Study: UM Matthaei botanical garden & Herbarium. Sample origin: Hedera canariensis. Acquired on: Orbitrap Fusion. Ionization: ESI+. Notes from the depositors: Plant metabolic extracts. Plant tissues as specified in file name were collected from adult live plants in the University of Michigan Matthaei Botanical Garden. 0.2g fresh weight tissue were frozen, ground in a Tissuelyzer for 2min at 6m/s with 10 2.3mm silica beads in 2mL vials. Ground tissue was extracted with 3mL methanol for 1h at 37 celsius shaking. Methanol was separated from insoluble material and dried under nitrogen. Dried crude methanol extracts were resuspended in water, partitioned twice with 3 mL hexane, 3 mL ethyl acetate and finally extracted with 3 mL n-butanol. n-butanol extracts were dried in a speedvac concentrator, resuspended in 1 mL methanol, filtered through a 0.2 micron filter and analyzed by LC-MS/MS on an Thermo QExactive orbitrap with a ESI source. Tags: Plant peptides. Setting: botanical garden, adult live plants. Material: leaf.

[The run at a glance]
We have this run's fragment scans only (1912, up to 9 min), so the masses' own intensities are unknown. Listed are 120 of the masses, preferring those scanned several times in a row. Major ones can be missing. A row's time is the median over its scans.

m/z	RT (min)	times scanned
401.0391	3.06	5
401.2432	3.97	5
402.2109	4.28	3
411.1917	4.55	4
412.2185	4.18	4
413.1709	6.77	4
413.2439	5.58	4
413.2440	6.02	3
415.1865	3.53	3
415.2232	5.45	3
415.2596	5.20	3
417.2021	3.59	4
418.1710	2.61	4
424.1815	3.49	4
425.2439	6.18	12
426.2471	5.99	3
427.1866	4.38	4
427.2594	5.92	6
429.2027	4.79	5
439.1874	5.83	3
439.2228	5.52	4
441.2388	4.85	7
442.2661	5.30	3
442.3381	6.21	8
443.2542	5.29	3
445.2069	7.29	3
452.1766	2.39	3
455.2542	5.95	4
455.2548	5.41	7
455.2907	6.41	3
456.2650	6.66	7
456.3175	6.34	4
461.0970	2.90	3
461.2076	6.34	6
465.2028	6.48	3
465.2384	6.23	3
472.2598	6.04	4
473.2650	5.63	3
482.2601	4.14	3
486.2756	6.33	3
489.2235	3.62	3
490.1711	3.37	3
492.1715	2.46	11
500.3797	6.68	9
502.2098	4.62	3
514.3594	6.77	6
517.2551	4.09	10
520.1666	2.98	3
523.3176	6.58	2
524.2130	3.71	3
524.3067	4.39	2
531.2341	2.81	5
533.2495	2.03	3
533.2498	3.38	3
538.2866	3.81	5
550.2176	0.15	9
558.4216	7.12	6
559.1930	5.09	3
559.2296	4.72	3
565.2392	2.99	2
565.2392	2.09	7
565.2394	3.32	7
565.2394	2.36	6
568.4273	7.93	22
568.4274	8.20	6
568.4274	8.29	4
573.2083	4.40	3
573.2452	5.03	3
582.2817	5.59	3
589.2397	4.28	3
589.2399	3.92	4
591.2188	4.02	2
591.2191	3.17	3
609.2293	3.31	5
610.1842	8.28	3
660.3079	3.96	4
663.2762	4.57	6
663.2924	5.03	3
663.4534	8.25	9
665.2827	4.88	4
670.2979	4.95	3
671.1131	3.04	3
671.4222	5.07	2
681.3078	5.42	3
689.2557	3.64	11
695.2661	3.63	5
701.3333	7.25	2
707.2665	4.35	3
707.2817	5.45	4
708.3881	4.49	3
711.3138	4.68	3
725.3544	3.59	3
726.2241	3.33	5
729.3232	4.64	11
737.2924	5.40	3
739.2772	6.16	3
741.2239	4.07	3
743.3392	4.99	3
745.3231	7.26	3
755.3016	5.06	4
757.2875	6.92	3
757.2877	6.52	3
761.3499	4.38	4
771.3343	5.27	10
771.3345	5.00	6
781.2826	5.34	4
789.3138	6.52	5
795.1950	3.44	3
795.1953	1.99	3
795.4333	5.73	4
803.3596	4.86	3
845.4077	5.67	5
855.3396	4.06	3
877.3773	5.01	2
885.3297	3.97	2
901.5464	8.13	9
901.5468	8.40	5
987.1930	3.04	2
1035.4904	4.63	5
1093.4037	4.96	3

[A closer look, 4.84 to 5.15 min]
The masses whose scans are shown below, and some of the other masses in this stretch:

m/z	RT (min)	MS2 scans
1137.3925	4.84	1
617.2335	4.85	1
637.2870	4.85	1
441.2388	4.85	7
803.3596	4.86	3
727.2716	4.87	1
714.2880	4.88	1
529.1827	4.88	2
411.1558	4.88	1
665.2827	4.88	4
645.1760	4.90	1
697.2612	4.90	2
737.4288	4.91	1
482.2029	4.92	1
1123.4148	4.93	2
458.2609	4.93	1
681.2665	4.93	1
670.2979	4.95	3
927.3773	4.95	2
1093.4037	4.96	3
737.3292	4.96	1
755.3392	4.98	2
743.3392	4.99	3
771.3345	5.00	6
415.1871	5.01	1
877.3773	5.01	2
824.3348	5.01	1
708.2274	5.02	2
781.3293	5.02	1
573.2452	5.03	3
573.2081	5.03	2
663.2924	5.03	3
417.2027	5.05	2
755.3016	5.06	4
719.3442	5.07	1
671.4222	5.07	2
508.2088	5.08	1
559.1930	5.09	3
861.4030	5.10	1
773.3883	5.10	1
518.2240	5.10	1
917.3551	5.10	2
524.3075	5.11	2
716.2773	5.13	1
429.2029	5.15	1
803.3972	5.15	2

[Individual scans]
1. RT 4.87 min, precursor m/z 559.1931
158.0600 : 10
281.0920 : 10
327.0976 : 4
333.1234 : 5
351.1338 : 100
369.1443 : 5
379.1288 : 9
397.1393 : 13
C27H31N2O11+; most likely C27H30N2O11 as [M+H]+. No structure assigned.
Assigned peaks:
- m/z 397.1393 C21H21N2O6+
- m/z 379.1288 C21H19N2O5+
- m/z 369.1443 C20H21N2O5+
- m/z 351.1338 C20H19N2O4+
- m/z 333.1234 C20H17N2O3+
- m/z 281.0920 C16H13N2O3+
- m/z 158.0600 C10H8NO+
Candidates for C27H30N2O11 [M+H]+, with the chance of each:
- 46% C=CC1C(OC2OC(CO)C(O)C(O)C2O)OC=C2C(=O)N3C(C(=O)O)CC4(C(=O)Nc5ccccc54)C3CC21
- 54% something else

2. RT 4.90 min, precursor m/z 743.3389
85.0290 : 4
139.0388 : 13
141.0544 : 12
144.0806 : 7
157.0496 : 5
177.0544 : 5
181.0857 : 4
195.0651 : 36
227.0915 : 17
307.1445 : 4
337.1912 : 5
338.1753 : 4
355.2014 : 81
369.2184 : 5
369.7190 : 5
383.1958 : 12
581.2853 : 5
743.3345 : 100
Small ions: 157.0496 C7H9O4+, 144.0806 C10H10N+, 141.0544 C7H9O3+, 139.0388 C7H7O3+. Tentative formulas, best first: C38H51N2O13+ 0.26. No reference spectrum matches.

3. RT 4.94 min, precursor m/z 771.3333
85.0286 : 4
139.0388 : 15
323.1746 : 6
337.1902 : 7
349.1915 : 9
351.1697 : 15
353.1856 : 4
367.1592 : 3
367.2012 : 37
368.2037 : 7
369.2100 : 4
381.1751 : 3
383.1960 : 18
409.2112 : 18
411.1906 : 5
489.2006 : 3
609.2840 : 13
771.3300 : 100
Small ions: 139.0388 C7H7O3+, 85.0286 C4H5O2+. Formula: undetermined. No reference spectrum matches.

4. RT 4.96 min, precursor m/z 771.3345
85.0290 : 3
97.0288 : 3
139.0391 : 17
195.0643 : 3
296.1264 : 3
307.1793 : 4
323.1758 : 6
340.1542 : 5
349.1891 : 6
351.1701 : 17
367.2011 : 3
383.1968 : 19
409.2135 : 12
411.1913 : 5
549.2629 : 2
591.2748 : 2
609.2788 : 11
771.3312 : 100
Small ions: 139.0391 C7H7O3+, 97.0288 C5H5O2+. Formula: undetermined. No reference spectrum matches.

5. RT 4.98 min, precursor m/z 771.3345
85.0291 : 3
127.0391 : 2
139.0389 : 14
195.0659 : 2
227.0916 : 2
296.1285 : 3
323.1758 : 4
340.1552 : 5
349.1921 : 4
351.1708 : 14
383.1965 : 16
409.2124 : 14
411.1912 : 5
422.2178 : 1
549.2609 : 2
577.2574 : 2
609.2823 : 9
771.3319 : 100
Tentative composition C39H51N2O14+.
Assigned peaks:
- m/z 771.3319 precursor
- m/z 609.2823 C33H41N2O9+
- m/z 577.2574 C37H37O6+
- m/z 549.2609 C31H37N2O7+
- m/z 422.2178 C22H32NO7+
- m/z 411.1912 C23H27N2O5+
- m/z 409.2124 C24H29N2O4+
- m/z 383.1965 C22H27N2O4+
- m/z 351.1708 C21H23N2O3+
- m/z 349.1921 C22H25N2O2+
- m/z 340.1552 C20H22NO4+
- m/z 323.1758 C20H23N2O2+
- m/z 296.1285 C18H18NO3+
- m/z 227.0916 C11H15O5+
- m/z 195.0659 C10H11O4+
- m/z 139.0389 C7H7O3+
- m/z 127.0391 C6H7O3+
- m/z 85.0291 C4H5O2+

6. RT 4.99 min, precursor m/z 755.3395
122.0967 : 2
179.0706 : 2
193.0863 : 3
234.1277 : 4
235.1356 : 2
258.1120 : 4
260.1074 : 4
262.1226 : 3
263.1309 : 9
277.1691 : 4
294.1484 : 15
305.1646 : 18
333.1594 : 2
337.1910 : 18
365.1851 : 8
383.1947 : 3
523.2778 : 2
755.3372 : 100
Small ions: 122.0967 C8H12N+. Formula: undetermined. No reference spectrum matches.

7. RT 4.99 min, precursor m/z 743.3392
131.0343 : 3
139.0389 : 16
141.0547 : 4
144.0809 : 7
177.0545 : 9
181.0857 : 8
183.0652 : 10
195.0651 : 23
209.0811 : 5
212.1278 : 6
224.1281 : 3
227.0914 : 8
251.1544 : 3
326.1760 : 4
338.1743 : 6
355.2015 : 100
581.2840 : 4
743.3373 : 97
Small ions: 144.0809 C10H10N+, 139.0389 C7H7O3+. Tentative formulas, best first: C38H51N2O13+ 0.16. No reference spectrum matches.

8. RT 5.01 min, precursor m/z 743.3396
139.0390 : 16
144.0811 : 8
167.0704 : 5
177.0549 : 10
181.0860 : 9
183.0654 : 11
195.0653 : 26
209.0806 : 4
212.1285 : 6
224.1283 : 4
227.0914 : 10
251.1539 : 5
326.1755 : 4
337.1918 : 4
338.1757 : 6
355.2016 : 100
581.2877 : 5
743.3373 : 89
Small ions: 167.0704 C9H11O3+, 144.0811 C10H10N+, 139.0390 C7H7O3+. Tentative formulas, best first: C38H51N2O13+ 0.18. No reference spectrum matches.

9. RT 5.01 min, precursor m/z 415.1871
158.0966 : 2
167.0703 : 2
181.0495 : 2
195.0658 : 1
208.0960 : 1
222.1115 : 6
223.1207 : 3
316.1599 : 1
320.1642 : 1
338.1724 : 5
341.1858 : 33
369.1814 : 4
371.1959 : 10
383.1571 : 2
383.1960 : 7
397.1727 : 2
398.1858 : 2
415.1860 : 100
Tentative composition C22H27N2O6+.
Assigned peaks:
- m/z 415.1860 precursor
- m/z 371.1959 C21H27N2O4+ (CO2 lost)
- m/z 369.1814 C21H25N2O4+ (CH2O2 lost)
- m/z 341.1858 C20H25N2O3+ (C2H2O3 lost)
- m/z 181.0495 C9H9O4+
- m/z 167.0703 C9H11O3+
- m/z 158.0966 C11H12N+

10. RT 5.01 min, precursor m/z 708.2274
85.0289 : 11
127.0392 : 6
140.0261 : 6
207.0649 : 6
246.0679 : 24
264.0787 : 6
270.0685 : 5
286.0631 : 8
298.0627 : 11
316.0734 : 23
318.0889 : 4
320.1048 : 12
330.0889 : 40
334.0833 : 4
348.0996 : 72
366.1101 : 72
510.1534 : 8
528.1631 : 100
Precursor loses C6H12O6 to 528.1631. Small ions: 127.0392 C6H7O3+, 85.0289 C4H5O2+. Tentative formulas, best first: C29H43NO17P+ 0.20. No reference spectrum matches.

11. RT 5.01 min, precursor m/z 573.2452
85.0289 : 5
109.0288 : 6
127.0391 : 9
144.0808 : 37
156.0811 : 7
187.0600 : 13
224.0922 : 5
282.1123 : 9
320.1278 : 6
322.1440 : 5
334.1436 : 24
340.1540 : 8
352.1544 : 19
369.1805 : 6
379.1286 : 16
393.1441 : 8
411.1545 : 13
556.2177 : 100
Precursor loses NH3 to 556.2177. Tentative formulas, best first: C29H37N2O10+ 0.61; C30H41N2O5S2+ 0.20; C26H39N4NaO7P+ 0.08. Under C29H37N2O10+: fragments: 556.2177 C29H34NO10+, 411.1545 C22H23N2O6+, 393.1441 C22H21N2O5+, 379.1286 C21H19N2O5+, 369.1805 C21H25N2O4+, 352.1544 C21H22NO4+, 340.1540 C20H22NO4+, 334.1436 C21H20NO3+, 322.1440 C20H20NO3+, 320.1278 C20H18NO3+, 282.1123 C17H16NO3+, 224.0922 C11H14NO4+, 187.0600 C8H11O5+, 156.0811 C11H10N+, 144.0808 C10H10N+, 127.0391 C6H7O3+, 109.0288 C6H5O2+, 85.0289 C4H5O2+. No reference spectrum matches.

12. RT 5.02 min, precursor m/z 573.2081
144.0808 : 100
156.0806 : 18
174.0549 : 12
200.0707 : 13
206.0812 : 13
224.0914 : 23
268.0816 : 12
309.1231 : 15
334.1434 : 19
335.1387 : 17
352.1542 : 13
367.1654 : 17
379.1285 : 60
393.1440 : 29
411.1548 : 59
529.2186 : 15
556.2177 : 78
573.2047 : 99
Precursor loses CO2 to 529.2186, C6H10O5 to 411.1548, C6H12O6 to 393.1440. Small ions: 156.0806 C11H10N+, 144.0808 C10H10N+. Formula: undetermined. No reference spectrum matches.

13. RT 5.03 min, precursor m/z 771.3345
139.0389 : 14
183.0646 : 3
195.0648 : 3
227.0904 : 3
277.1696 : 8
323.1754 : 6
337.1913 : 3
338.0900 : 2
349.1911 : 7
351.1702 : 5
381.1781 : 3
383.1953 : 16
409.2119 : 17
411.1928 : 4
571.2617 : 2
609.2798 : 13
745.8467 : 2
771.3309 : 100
Tentative composition C39H51N2O14+.
Assigned peaks:
- m/z 771.3309 precursor
- m/z 609.2798 C33H41N2O9+
- m/z 571.2617 C27H41NO12+•
- m/z 411.1928 C23H27N2O5+
- m/z 409.2119 C24H29N2O4+
- m/z 383.1953 C19H29NO7+•
- m/z 381.1781 C19H27NO7+•
- m/z 351.1702 C21H23N2O3+
- m/z 349.1911 C22H25N2O2+
- m/z 338.0900 C18H14N2O5+•
- m/z 337.1913 C21H25N2O2+
- m/z 323.1754 C20H23N2O2+
- m/z 277.1696 C19H21N2+
- m/z 195.0648 C10H11O4+
- m/z 183.0646 C9H11O4+
- m/z 139.0389 C7H7O3+

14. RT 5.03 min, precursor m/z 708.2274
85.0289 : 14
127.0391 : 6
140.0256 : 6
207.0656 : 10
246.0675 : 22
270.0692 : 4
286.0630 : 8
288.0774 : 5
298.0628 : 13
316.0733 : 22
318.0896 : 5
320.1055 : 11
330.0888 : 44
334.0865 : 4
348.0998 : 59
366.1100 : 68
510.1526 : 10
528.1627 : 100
Precursor loses C6H12O6 to 528.1627. Small ions: 127.0391 C6H7O3+, 85.0289 C4H5O2+. Formula: undetermined. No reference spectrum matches.

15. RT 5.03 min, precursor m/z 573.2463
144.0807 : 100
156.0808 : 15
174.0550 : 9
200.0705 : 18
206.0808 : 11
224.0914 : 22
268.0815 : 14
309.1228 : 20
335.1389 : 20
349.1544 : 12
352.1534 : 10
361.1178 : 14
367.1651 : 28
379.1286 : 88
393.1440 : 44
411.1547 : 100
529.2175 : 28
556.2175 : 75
Small ions: 156.0808 C11H10N+, 144.0807 C10H10N+. Tentative formulas, best first: C29H37N2O10+ 0.12. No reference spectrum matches.

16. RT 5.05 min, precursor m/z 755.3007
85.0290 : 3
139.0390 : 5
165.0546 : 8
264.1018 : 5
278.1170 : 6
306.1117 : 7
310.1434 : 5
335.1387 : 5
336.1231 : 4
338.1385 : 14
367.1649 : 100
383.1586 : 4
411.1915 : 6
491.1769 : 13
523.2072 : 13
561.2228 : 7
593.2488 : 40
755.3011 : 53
Tentative composition C38H47N2O14+.
Assigned peaks:
- m/z 755.3011 precursor
- m/z 593.2488 C32H37N2O9+
- m/z 561.2228 C31H33N2O8+
- m/z 523.2072 C28H31N2O8+
- m/z 491.1769 C21H31O13+
- m/z 411.1915 C23H27N2O5+
- m/z 367.1649 C21H23N2O4+
- m/z 338.1385 C20H20NO4+
- m/z 335.1387 C20H19N2O3+
- m/z 310.1434 C19H20NO3+
- m/z 278.1170 C18H16NO2+
- m/z 264.1018 C17H14NO2+
- m/z 165.0546 C9H9O3+
- m/z 139.0390 C7H7O3+

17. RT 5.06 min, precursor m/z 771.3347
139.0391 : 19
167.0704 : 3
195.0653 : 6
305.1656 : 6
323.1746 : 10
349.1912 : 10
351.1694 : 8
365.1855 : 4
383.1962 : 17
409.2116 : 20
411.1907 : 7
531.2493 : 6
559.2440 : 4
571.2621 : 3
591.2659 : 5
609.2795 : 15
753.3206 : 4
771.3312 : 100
Tentative composition C39H51N2O14+.
Assigned peaks:
- m/z 771.3312 precursor
- m/z 609.2795 C33H41N2O9+
- m/z 591.2659 C27H43O14+
- m/z 571.2621 C27H41NO12+•
- m/z 559.2440 C32H35N2O7+
- m/z 531.2493 C31H35N2O6+
- m/z 411.1907 C23H27N2O5+
- m/z 409.2116 C24H29N2O4+
- m/z 383.1962 C22H27N2O4+
- m/z 365.1855 C22H25N2O3+
- m/z 349.1912 C22H25N2O2+
- m/z 305.1656 C20H21N2O+
- m/z 195.0653 C10H11O4+
- m/z 167.0704 C9H11O3+
- m/z 139.0391 C7H7O3+

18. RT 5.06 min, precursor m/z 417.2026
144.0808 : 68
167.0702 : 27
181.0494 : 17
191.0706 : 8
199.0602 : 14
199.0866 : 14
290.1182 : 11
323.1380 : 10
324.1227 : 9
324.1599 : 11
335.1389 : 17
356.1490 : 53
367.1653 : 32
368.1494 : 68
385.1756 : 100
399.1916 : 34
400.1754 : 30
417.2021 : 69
C22H29N2O6+; most likely C22H28N2O6 as [M+H]+. No structure assigned.
Assigned peaks:
- m/z 417.2021 precursor
- m/z 400.1754 C22H26NO6+ (NH3 lost)
- m/z 399.1916 C22H27N2O5+ (H2O lost)
- m/z 385.1756 C21H25N2O5+ (CH4O lost)
- m/z 368.1494 C21H22NO5+
- m/z 367.1653 C21H23N2O4+
- m/z 356.1490 C20H22NO5+ (C2H7NO lost)
- m/z 335.1389 C20H19N2O3+
- m/z 324.1599 C20H22NO3+ (C2H7NO3 lost)
- m/z 324.1227 C19H18NO4+
- m/z 290.1182 C19H16NO2+
- m/z 199.0866 C12H11N2O+
- m/z 199.0602 C9H11O5+
- m/z 191.0706 C11H11O3+
- m/z 181.0494 C9H9O4+
- m/z 167.0702 C9H11O3+
- m/z 144.0808 C10H10N+

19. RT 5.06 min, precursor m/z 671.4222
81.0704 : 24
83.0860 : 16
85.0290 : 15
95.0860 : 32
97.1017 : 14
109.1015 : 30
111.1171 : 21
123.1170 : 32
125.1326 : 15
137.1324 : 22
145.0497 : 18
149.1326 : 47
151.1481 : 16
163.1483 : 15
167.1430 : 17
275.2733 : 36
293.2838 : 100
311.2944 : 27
C32H63O14+; most likely C32H62O14 as [M+H]+. No structure assigned.
Assigned peaks:
- m/z 311.2944 C20H39O2+
- m/z 293.2838 C20H37O+
- m/z 275.2733 C20H35+
- m/z 167.1430 C11H19O+
- m/z 163.1483 C12H19+
- m/z 151.1481 C11H19+
- m/z 149.1326 C11H17+
- m/z 145.0497 C6H9O4+
- m/z 137.1324 C10H17+
- m/z 125.1326 C9H17+
- m/z 123.1170 C9H15+
- m/z 111.1171 C8H15+
- m/z 109.1015 C8H13+
- m/z 97.1017 C7H13+
- m/z 95.0860 C7H11+
- m/z 85.0290 C4H5O2+
- m/z 83.0860 C6H11+
- m/z 81.0704 C6H9+

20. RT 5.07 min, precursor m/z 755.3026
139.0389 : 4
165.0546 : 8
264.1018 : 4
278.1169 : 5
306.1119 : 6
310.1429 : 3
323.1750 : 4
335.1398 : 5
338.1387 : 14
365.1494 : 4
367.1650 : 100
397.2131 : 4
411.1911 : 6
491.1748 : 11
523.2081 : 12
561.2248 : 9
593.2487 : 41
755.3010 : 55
Tentative composition C38H47N2O14+.
Assigned peaks:
- m/z 755.3010 precursor
- m/z 593.2487 C32H37N2O9+
- m/z 561.2248 C31H33N2O8+
- m/z 523.2081 C28H31N2O8+
- m/z 411.1911 C23H27N2O5+
- m/z 367.1650 C21H23N2O4+
- m/z 338.1387 C20H20NO4+
- m/z 335.1398 C20H19N2O3+
- m/z 306.1119 C19H16NO3+
- m/z 278.1169 C18H16NO2+
- m/z 264.1018 C17H14NO2+
- m/z 165.0546 C9H9O3+

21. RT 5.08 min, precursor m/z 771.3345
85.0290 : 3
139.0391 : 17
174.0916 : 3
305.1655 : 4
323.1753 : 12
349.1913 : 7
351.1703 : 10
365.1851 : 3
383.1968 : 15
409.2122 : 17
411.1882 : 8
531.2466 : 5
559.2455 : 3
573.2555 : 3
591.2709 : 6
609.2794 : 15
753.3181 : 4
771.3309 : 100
Tentative composition C39H51N2O14+.
Assigned peaks:
- m/z 771.3309 precursor
- m/z 609.2794 C30H43NO12+•
- m/z 591.2709 C33H39N2O8+
- m/z 573.2555 C27H41O13+
- m/z 559.2455 C32H35N2O7+
- m/z 531.2466 C28H37NO9+•
- m/z 411.1882 C20H29NO8+•
- m/z 409.2122 C24H29N2O4+
- m/z 383.1968 C22H27N2O4+
- m/z 351.1703 C21H23N2O3+
- m/z 349.1913 C22H25N2O2+
- m/z 323.1753 C20H23N2O2+
- m/z 305.1655 C20H21N2O+
- m/z 174.0916 C11H12NO+
- m/z 139.0391 C7H7O3+
- m/z 85.0290 C4H5O2+

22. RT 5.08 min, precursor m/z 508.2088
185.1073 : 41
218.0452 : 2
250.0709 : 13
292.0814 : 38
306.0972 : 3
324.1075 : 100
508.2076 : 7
Tentative composition C27H30N3O7+. This ion alone may not settle the call.
Assigned peaks:
- m/z 508.2076 precursor
- m/z 324.1075 C15H18NO7+
- m/z 292.0814 C14H14NO6+
- m/z 250.0709 C12H12NO5+
- m/z 185.1073 C12H13N2+

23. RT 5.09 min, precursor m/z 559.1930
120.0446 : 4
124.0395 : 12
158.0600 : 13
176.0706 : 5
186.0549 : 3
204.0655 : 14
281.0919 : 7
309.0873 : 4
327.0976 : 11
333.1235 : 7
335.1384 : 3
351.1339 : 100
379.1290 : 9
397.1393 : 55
C27H31N2O11+; most likely C27H30N2O11 as [M+H]+. No structure assigned.
Assigned peaks:
- m/z 397.1393 C21H21N2O6+
- m/z 379.1290 C21H19N2O5+
- m/z 351.1339 C20H19N2O4+
- m/z 333.1235 C20H17N2O3+
- m/z 327.0976 C17H15N2O5+
- m/z 309.0873 C17H13N2O4+
- m/z 281.0919 C16H13N2O3+
- m/z 204.0655 C11H10NO3+
- m/z 176.0706 C10H10NO2+
- m/z 158.0600 C10H8NO+
- m/z 124.0395 C6H6NO2+
- m/z 120.0446 C7H6NO+
Candidates for C27H30N2O11 [M+H]+, with the chance of each:
- 46% C=CC1C(OC2OC(CO)C(O)C(O)C2O)OC=C2C(=O)N3C(C(=O)O)CC4(C(=O)Nc5ccccc54)C3CC21
- 54% something else

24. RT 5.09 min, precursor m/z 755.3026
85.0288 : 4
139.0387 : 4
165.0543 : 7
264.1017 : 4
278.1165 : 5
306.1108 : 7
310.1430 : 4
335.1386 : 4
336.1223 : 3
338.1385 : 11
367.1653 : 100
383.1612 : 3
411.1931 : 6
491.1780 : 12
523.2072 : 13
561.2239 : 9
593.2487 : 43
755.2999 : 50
Tentative composition C38H47N2O14+.
Assigned peaks:
- m/z 755.2999 precursor
- m/z 593.2487 C32H37N2O9+
- m/z 561.2239 C31H33N2O8+
- m/z 523.2072 C28H31N2O8+
- m/z 491.1780 C24H29NO10+•
- m/z 367.1653 C21H23N2O4+
- m/z 338.1385 C20H20NO4+
- m/z 165.0543 C9H9O3+
- m/z 139.0387 C7H7O3+

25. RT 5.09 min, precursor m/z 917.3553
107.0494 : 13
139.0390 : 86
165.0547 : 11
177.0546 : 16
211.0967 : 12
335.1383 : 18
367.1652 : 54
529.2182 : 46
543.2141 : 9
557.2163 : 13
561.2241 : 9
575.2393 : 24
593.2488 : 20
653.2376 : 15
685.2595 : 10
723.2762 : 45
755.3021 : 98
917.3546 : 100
Precursor loses C6H10O5 to 755.3021, C12H20O10 to 593.2488. Small ions: 139.0390 C7H7O3+, 107.0494 C7H7O+. Formula: undetermined. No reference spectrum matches.

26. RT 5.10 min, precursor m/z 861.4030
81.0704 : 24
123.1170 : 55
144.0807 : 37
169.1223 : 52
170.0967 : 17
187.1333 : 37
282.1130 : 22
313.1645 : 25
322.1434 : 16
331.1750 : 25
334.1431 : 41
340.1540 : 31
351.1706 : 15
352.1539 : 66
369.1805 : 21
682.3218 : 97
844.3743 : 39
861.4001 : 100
Small ions: 170.0967 C12H12N+, 169.1223 C10H17O2+, 144.0807 C10H10N+, 123.1170 C9H15+, 81.0704 C6H9+. Formula: undetermined. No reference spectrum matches.

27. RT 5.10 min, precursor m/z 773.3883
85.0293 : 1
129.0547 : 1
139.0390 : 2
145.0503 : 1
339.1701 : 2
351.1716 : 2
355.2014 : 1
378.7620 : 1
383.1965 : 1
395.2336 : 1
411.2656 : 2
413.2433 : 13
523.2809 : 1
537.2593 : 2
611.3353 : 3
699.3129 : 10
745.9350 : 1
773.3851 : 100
Precursor loses C6H10O5 to 611.3353. Small ions: 139.0390 C7H7O3+, 129.0547 C6H9O3+. Formula: undetermined. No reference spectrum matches.

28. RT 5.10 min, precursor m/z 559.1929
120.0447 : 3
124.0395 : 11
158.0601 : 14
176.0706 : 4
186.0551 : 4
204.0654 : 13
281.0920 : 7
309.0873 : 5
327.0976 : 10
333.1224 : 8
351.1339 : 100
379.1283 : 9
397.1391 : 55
C27H31N2O11+; most likely C27H30N2O11 as [M+H]+. No structure assigned.
Assigned peaks:
- m/z 397.1391 C21H21N2O6+
- m/z 379.1283 C21H19N2O5+
- m/z 351.1339 C20H19N2O4+
- m/z 327.0976 C17H15N2O5+
- m/z 309.0873 C17H13N2O4+
- m/z 281.0920 C16H13N2O3+
- m/z 204.0654 C11H10NO3+
- m/z 158.0601 C10H8NO+
- m/z 124.0395 C6H6NO2+
Candidates for C27H30N2O11 [M+H]+, with the chance of each:
- 46% C=CC1C(OC2OC(CO)C(O)C(O)C2O)OC=C2C(=O)N3C(C(=O)O)CC4(C(=O)Nc5ccccc54)C3CC21
- 54% something else

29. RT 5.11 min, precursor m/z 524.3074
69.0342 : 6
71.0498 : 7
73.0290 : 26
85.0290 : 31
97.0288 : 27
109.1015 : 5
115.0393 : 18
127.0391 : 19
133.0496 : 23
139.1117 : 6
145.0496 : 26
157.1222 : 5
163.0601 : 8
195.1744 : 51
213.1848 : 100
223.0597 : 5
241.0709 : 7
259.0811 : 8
C24H46NO11+; most likely C24H42O11 as [M+NH4]+. No structure assigned.
Assigned peaks:
- m/z 259.0811 C11H15O7+
- m/z 241.0709 C11H13O6+
- m/z 223.0597 C11H11O5+
- m/z 213.1848 C13H25O2+
- m/z 195.1744 C13H23O+
- m/z 163.0601 C6H11O5+
- m/z 157.1222 C9H17O2+
- m/z 145.0496 C6H9O4+
- m/z 139.1117 C9H15O+
- m/z 133.0496 C5H9O4+
- m/z 127.0391 C6H7O3+
- m/z 115.0393 C5H7O3+
- m/z 109.1015 C8H13+
- m/z 97.0288 C5H5O2+
- m/z 85.0290 C4H5O2+
- m/z 73.0290 C3H5O2+
- m/z 71.0498 C4H7O+
- m/z 69.0342 C4H5O+

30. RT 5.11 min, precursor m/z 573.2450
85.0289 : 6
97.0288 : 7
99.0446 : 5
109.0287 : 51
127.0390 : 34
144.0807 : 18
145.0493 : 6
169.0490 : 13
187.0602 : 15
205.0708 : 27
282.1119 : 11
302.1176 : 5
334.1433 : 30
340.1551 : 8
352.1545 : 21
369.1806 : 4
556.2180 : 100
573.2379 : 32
Precursor loses NH3 to 556.2180. Tentative formulas, best first: C29H37N2O10+ 0.84. Under C29H37N2O10+: assigned ions: 556.2180 C29H34NO10+, 369.1806 C21H25N2O4+, 352.1545 C21H22NO4+, 340.1551 C20H22NO4+, 334.1433 C21H20NO3+, 302.1176 C20H16NO2+, 282.1119 C17H16NO3+, 205.0708 C8H13O6+, 187.0602 C8H11O5+, 169.0490 C8H9O4+, 145.0493 C6H9O4+, 144.0807 C10H10N+, 127.0390 C6H7O3+, 109.0287 C6H5O2+, 99.0446 C5H7O2+, 97.0288 C5H5O2+, 85.0289 C4H5O2+. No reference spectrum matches.

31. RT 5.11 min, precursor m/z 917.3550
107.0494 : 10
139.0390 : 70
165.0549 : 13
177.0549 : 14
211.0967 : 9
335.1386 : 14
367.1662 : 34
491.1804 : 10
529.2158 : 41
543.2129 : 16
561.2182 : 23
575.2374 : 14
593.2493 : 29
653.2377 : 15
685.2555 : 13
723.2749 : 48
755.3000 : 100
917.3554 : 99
Precursor loses C12H20O10 to 593.2493. Small ions: 139.0390 C7H7O3+, 107.0494 C7H7O+. Formula: undetermined. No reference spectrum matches.

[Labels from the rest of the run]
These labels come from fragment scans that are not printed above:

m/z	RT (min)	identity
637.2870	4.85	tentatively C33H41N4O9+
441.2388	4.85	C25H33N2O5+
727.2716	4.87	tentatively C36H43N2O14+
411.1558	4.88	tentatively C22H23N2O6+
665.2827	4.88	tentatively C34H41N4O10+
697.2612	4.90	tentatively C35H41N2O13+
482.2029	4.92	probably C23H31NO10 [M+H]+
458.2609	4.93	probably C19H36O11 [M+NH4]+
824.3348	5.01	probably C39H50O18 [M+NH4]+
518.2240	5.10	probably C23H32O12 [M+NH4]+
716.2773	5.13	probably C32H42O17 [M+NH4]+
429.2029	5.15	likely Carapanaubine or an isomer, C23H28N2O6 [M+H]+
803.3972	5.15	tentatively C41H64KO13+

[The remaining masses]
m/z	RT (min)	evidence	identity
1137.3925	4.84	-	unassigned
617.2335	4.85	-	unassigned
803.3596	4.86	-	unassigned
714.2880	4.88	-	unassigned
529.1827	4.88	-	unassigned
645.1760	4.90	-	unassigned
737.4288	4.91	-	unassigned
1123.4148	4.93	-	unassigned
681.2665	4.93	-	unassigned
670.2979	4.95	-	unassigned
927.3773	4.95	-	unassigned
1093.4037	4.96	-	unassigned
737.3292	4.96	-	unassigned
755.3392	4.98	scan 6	unassigned
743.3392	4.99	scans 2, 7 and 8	unassigned
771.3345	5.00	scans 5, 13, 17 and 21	tentatively C39H51N2O14+
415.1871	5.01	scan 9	tentatively C22H27N2O6+
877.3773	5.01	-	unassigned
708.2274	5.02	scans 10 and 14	unassigned
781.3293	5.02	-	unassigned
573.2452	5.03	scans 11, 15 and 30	unassigned
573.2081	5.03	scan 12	unassigned
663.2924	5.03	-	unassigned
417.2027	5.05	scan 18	probably C22H28N2O6 [M+H]+
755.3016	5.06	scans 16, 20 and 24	tentatively C38H47N2O14+
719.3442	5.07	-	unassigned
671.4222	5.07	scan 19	probably C32H62O14 [M+H]+
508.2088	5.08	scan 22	tentatively C27H30N3O7+
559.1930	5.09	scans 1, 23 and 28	probably C27H30N2O11 [M+H]+
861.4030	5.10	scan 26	unassigned
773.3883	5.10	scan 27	unassigned
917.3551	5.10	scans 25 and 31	unassigned
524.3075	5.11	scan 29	probably C24H42O11 [M+NH4]+